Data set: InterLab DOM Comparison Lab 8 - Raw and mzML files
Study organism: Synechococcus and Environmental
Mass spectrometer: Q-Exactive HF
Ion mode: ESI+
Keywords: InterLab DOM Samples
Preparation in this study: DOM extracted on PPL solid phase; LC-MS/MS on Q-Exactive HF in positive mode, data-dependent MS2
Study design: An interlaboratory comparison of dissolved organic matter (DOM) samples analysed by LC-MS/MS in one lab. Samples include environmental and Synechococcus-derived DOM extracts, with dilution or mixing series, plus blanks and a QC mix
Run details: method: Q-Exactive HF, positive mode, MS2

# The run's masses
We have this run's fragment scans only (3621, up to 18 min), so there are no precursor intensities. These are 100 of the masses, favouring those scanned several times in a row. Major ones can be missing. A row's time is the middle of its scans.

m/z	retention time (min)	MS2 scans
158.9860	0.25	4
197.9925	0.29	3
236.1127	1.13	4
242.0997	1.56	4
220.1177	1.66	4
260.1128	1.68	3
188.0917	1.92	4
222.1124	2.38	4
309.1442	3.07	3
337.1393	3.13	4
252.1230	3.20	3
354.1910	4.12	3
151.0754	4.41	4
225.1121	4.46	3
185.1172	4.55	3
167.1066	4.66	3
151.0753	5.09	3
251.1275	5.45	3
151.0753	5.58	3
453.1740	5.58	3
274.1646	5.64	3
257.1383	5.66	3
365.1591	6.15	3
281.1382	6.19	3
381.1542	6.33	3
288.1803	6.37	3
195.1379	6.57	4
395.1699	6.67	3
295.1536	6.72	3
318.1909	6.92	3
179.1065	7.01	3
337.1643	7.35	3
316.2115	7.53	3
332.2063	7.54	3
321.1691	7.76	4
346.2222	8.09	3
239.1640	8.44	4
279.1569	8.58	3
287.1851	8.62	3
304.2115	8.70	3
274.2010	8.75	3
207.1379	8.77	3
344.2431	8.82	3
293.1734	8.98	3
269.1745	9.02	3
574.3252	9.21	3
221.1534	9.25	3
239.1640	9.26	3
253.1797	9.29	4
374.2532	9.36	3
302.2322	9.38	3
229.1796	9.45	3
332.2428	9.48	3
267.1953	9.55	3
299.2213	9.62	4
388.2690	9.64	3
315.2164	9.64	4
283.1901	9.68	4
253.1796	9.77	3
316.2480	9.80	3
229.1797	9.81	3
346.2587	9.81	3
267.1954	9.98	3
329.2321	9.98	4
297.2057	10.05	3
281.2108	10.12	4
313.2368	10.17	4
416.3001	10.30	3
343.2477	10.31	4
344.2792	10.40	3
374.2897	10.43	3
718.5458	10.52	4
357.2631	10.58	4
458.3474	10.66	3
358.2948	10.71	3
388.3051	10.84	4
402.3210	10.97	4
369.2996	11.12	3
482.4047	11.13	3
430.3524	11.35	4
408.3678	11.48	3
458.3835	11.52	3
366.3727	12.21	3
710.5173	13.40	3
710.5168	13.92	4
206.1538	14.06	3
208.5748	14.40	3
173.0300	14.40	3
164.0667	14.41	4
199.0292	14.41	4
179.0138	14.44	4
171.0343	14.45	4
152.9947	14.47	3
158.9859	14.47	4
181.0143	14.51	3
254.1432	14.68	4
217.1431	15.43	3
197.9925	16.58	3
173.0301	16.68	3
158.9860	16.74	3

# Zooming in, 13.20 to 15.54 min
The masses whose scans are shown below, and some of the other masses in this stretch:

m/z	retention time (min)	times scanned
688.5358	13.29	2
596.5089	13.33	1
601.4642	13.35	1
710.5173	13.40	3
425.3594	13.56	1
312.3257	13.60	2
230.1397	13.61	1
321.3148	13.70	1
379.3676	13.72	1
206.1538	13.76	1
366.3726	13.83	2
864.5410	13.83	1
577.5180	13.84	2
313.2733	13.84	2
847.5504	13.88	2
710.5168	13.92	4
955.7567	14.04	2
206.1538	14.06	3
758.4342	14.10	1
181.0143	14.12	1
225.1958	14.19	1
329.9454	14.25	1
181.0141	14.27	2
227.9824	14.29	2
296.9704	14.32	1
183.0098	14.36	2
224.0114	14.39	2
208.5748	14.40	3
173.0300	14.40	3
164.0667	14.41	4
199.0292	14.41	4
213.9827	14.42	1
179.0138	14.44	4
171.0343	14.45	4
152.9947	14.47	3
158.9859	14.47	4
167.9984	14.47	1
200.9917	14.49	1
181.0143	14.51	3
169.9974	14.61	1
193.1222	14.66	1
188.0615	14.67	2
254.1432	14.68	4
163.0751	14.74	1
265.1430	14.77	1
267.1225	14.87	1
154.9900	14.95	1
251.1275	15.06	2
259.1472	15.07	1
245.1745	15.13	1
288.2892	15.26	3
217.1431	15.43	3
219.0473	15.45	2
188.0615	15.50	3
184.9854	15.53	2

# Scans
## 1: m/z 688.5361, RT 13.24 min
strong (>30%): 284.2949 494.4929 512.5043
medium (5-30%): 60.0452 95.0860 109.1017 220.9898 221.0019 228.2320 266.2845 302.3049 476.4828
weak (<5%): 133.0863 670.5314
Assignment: Tentatively alpha-glucuronyl ceramide, CCCCCCCCCCCCCCCC(O)C(COC1OC(C(=O)O)C(O)C(O)C1O)NC(=O)CCCCCCCCCCCCC or a related isomer (C38H73NO9, [M+H]+). Class: Sphingolipids.
Peak formulas, by exact mass:
60.0452: C2H6NO+
95.0860: C7H11+
109.1017: C8H13+
228.2320: C14H30NO+
266.2845: C18H36N+
284.2949: C18H38NO+
476.4828: C32H62NO+
494.4929: C32H64NO2+ (loss of C6H10O7)
512.5043: C32H66NO3+ (loss of C6H8O6)

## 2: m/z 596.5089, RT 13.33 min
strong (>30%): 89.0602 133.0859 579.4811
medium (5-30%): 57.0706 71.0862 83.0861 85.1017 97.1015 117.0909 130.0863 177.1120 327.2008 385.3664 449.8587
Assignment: Tentatively CCCCCCCCCCCCCCCCCCOCCOCCOCCOCCOCCOCCOCCO or a related isomer (C32H66O8, [M+NH4]+). Class: Organooxygen compounds.
Peak formulas, by exact mass:
57.0706: C4H9+
71.0862: C5H11+
83.0861: C6H11+
85.1017: C6H13+
97.1015: C7H13+
117.0909: C6H13O2+

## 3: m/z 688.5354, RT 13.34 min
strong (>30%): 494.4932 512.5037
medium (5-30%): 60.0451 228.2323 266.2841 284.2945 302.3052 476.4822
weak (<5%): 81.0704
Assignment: Tentatively alpha-glucuronyl ceramide, CCCCCCCCCCCCCCCC(O)C(COC1OC(C(=O)O)C(O)C(O)C1O)NC(=O)CCCCCCCCCCCCC or a related isomer (C38H73NO9, [M+H]+). Class: Sphingolipids.
Peak formulas, by exact mass:
60.0451: C2H6NO+
81.0704: C6H9+
228.2323: C14H30NO+
266.2841: C18H36N+
284.2945: C18H38NO+
302.3052: C18H40NO2+
476.4822: C32H62NO+
494.4932: C32H64NO2+ (loss of C6H10O7)
512.5037: C32H66NO3+ (loss of C6H8O6)

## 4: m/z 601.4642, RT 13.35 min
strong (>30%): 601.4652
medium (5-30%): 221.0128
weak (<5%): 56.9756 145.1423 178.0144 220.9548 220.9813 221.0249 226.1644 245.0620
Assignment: Comes out with scan 2, and together they fit one molecule, C32H66O8, as [M+NH4]+ there and [M+Na]+ here. That would make the ion C32H66NaO8+.

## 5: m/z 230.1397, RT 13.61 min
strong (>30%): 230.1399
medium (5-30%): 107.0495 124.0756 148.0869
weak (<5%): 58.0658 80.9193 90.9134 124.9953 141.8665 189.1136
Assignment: Best ion formula, uncertain: C12H16N5+. The call may need more than this one scan.
Peak formulas, by exact mass:
58.0658: C3H8N+ (loss of C9H8N4)
124.0756: C5H8N4+•
148.0869: C8H10N3+ (loss of C4H6N2)
189.1136: C10H13N4+ (loss of C2H3N)
230.1399: C12H16N5+ (precursor)
Ranked candidates for C12H15N5 [M+H]+:
Cc1cc(Nc2nc(C)cc(C)n2)nc(C)n1 (in silico), p=0.04
Cc1cc(C)nc(Nc2nc(C)cc(C)n2)n1, p=0.04
Cc1cc(Nc2cc(C)nc(C)n2)nc(C)n1, p=0.03
not listed, p=0.89

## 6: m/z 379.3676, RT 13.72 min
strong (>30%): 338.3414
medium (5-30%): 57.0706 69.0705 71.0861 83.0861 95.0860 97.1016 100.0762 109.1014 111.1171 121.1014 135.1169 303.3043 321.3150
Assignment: Tentatively the lipid FA 22:1 amide (C22H43NO, [M+CH3CN+H]+). Another ion of the same compound would help confirm this.
Peak formulas, by exact mass:
57.0706: C4H9+
69.0705: C5H9+
71.0861: C5H11+
83.0861: C6H11+
95.0860: C7H11+
97.1016: C7H13+
100.0762: C5H10NO+
109.1014: C8H13+
111.1171: C8H15+
121.1014: C9H13+
135.1169: C10H15+
303.3043: C22H39+ (loss of C2H8N2O)
321.3150: C22H41O+ (loss of C2H6N2)
338.3414: C22H44NO+ (loss of C2H3N)

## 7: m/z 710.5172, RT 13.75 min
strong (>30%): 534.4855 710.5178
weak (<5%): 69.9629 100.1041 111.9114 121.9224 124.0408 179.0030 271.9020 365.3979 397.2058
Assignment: [M+Na]+ of C38H73NO9; probably alpha-glucuronyl ceramide, CCCCCCCCCCCCCCCC(O)C(COC1OC(C(=O)O)C(O)C(O)C1O)NC(=O)CCCCCCCCCCCCC or a near isomer. Class: Sphingolipids. Another ion of the same compound would help confirm this.
Peak formulas, by exact mass:
534.4855: C32H65NNaO3+ (loss of C6H8O6)
710.5178: C38H73NNaO9+ (precursor)

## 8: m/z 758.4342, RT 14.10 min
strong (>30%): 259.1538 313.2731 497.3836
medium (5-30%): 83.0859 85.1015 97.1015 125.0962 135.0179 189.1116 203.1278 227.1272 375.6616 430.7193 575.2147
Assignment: By mass alone: 125.0962 C8H13O+, 97.1015 C7H13+, 85.1015 C6H13+, 83.0859 C6H11+.

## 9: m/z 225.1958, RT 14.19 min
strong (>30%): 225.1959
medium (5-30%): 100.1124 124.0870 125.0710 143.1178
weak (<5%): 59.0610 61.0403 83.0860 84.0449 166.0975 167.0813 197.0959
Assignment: Likely Dicyclohexylurea, O=C(NC1CCCCC1)NC1CCCCC1 (C13H24N2O, [M+H]+). Class: Organic carbonic acids and derivatives.
Peak formulas, by exact mass:
59.0610: C2H7N2+ (loss of C11H18O)
83.0860: C6H11+ (*C1CCCCC1)
84.0449: C4H6NO+ (loss of C9H19N)
100.1124: C6H14N+ (*NC1CCCCC1)
125.0710: C6H9N2O+ (loss of C7H16)
143.1178: C7H15N2O+ (*NC(=O)NC1CCCCC1)
225.1959: C13H25N2O+ (precursor)
Ranked candidates for C13H24N2O [M+H]+:
Dicyclohexylurea, O=C(NC1CCCCC1)NC1CCCCC1, p=0.85
not listed, p=0.15

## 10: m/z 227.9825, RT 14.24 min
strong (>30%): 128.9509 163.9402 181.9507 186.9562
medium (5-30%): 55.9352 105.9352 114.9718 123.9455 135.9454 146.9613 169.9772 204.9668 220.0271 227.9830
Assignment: Reads as inorganic or metal-containing ion.

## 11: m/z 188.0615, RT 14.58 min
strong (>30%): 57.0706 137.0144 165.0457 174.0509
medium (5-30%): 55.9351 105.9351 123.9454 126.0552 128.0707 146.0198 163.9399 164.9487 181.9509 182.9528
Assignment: By mass alone: 128.0707 C6H10NO2+, 126.0552 C6H8NO2+.

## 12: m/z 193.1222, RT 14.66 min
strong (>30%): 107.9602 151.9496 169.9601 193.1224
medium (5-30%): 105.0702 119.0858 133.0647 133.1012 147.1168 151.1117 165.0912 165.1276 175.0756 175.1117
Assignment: Composition C12H17O2+; not identified further. Some main peaks are unassigned, so the spectrum may be mixed.

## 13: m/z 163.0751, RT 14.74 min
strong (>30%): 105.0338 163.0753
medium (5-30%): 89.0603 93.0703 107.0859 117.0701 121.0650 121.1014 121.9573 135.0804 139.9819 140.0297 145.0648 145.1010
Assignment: C10H11O2+; most likely C10H10O2 as [M+H]+. No structure assigned.
Peak formulas, by exact mass:
93.0703: C7H9+ (loss of C3H2O2)
105.0338: C7H5O+ (loss of C3H6O)
107.0859: C8H11+ (loss of C2O2)
117.0701: C9H9+ (loss of CH2O2)
121.0650: C8H9O+ (loss of C2H2O)
135.0804: C9H11O+ (loss of CO)
145.0648: C10H9O+ (loss of H2O)
163.0753: C10H11O2+ (precursor)

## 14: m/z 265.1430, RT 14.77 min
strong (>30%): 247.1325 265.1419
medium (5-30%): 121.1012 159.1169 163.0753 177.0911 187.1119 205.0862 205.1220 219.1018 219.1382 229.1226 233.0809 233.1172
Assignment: Losses from the precursor: H2O to 247.1325, CH2O2 to 219.1382, C2H6O to 219.1018, C2H4O2 to 205.1220. By mass alone: 159.1169 C12H15+, 121.1012 C9H13+.

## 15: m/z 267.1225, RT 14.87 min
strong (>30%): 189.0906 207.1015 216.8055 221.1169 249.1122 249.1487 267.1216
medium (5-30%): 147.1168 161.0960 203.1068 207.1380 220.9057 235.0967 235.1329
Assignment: Losses from the precursor: H2O to 249.1122, CH4O to 235.0967, CH2O2 to 221.1169, C2H4O2 to 207.1015. By mass alone: 161.0960 C11H13O+, 147.1168 C11H15+.

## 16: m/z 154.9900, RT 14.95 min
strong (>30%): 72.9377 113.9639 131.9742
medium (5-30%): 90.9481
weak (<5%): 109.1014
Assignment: Reads as inorganic or metal-containing ion.

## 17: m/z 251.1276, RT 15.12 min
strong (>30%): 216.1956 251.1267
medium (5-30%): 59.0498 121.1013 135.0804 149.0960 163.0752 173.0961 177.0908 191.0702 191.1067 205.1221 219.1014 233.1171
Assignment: Losses from the precursor: H2O to 233.1171, CH4O to 219.1014, CH2O2 to 205.1221, C2H4O2 to 191.1067. By mass alone: 149.0960 C10H13O+, 135.0804 C9H11O+, 121.1013 C9H13+.

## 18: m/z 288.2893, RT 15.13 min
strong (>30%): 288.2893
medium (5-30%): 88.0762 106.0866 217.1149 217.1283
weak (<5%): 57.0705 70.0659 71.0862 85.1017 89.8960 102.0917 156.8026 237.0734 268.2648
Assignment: Composition C17H38NO2+; not identified further.
Peak formulas, by exact mass:
57.0705: C4H9+
70.0659: C4H8N+
71.0862: C5H11+
85.1017: C6H13+
88.0762: C4H10NO+
102.0917: C5H12NO+ (loss of C12H26O)
106.0866: C4H12NO2+ (loss of C13H26)
288.2893: C17H38NO2+ (precursor)

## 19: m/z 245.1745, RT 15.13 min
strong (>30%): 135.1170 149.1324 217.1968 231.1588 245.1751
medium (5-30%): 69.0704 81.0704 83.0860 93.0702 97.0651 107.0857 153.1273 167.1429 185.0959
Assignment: C13H25O4+; most likely C13H24O4 as [M+H]+. No structure assigned.
Peak formulas, by exact mass:
69.0704: C5H9+ (loss of C8H16O4)
81.0704: C6H9+ (loss of C7H16O4)
83.0860: C6H11+ (loss of C7H14O4)
93.0702: C7H9+
97.0651: C6H9O+ (loss of C7H16O3)
107.0857: C8H11+
135.1170: C10H15+
149.1324: C11H17+
153.1273: C10H17O+ (loss of C3H8O3)
167.1429: C11H19O+ (loss of C2H6O3)
231.1588: C12H23O4+ (loss of CH2)
245.1751: C13H25O4+ (precursor)
Ranked candidates for C13H24O4 [M+H]+:
Brassylic acid, O=C(O)CCCCCCCCCCCC(=O)O, p=0.20
12-methoxy-12-oxododecanoic acid, COC(=O)CCCCCCCCCCC(=O)O, p=0.16
not listed, p=0.64

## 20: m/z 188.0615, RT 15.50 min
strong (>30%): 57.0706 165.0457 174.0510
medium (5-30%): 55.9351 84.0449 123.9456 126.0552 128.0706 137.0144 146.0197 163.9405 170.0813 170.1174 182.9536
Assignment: By mass alone: 128.0706 C6H10NO2+, 126.0552 C6H8NO2+.

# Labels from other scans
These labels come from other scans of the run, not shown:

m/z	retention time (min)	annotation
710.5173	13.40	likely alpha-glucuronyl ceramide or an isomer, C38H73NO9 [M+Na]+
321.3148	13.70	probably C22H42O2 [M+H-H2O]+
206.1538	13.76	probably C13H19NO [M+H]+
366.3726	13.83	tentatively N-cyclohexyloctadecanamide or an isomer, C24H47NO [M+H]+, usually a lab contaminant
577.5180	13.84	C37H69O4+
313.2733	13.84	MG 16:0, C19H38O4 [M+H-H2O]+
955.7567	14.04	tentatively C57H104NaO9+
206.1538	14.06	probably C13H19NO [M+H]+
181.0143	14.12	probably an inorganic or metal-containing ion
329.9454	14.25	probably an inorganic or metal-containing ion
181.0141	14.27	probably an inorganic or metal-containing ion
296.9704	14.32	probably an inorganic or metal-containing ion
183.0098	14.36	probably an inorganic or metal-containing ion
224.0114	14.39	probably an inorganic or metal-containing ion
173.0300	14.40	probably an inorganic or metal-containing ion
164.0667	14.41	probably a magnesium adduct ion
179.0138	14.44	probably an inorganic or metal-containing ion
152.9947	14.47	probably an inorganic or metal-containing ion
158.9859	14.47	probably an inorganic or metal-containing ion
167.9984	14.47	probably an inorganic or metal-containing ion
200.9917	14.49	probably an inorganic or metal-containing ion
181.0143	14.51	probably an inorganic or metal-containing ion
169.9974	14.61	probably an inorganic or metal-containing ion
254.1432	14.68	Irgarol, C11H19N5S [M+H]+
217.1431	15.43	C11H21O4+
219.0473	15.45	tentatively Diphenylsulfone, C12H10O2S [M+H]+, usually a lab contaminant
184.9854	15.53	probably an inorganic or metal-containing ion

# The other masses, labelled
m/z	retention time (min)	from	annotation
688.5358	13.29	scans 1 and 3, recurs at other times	tentatively alpha-glucuronyl ceramide or an isomer, C38H73NO9 [M+H]+ (perhaps background, or a peak's tail)
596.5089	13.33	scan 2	tentatively CCCCCCCCCCCCCCCCCCOCCOCCOCCOCCOCCOCCOCCO or an isomer, C32H66O8 [M+NH4]+, usually a lab contaminant
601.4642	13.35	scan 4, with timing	probably [M+Na]+ of the molecule that gives 596.5089 (tentatively CCCCCCCCCCCCCCCCCCOCCOCCOCCOCCOCCOCCOCCO or an isomer), usually a lab contaminant
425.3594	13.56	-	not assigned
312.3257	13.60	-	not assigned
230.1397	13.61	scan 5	tentatively C12H16N5+
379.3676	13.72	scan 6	tentatively FA 22:1 amide, C22H43NO [M+CH3CN+H]+, usually a lab contaminant
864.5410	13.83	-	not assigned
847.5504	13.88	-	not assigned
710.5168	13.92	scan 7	likely alpha-glucuronyl ceramide or an isomer, C38H73NO9 [M+Na]+
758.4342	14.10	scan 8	not assigned
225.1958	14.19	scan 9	likely Dicyclohexylurea, C13H24N2O [M+H]+, usually a lab contaminant
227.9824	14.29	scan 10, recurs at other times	probably an inorganic or metal-containing ion (perhaps background, or a peak's tail)
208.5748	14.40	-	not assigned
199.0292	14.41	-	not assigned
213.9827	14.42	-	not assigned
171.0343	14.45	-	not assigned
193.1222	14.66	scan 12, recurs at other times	probably C12H17O2+ (the spectrum may be mixed) (perhaps background, or a peak's tail)
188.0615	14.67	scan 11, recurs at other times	not assigned (perhaps background, or a peak's tail)
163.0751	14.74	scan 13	probably C10H10O2 [M+H]+
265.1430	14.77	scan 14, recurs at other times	not assigned (perhaps background, or a peak's tail)
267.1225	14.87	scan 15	not assigned
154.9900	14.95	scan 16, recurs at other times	probably an inorganic or metal-containing ion (perhaps background, or a peak's tail)
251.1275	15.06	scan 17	not assigned
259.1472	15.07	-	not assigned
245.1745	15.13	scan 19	probably C13H24O4 [M+H]+
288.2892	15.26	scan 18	C17H38NO2+
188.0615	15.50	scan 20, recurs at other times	not assigned (perhaps background, or a peak's tail)

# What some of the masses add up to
- At 13.33 min, 2 masses probably come from one molecule, tentatively CCCCCCCCCCCCCCCCCCOCCOCCOCCOCCOCCOCCOCCO or an isomer (C32H66O8), usually a lab contaminant: 596.5089 [M+NH4]+ and 601.4642 [M+Na]+.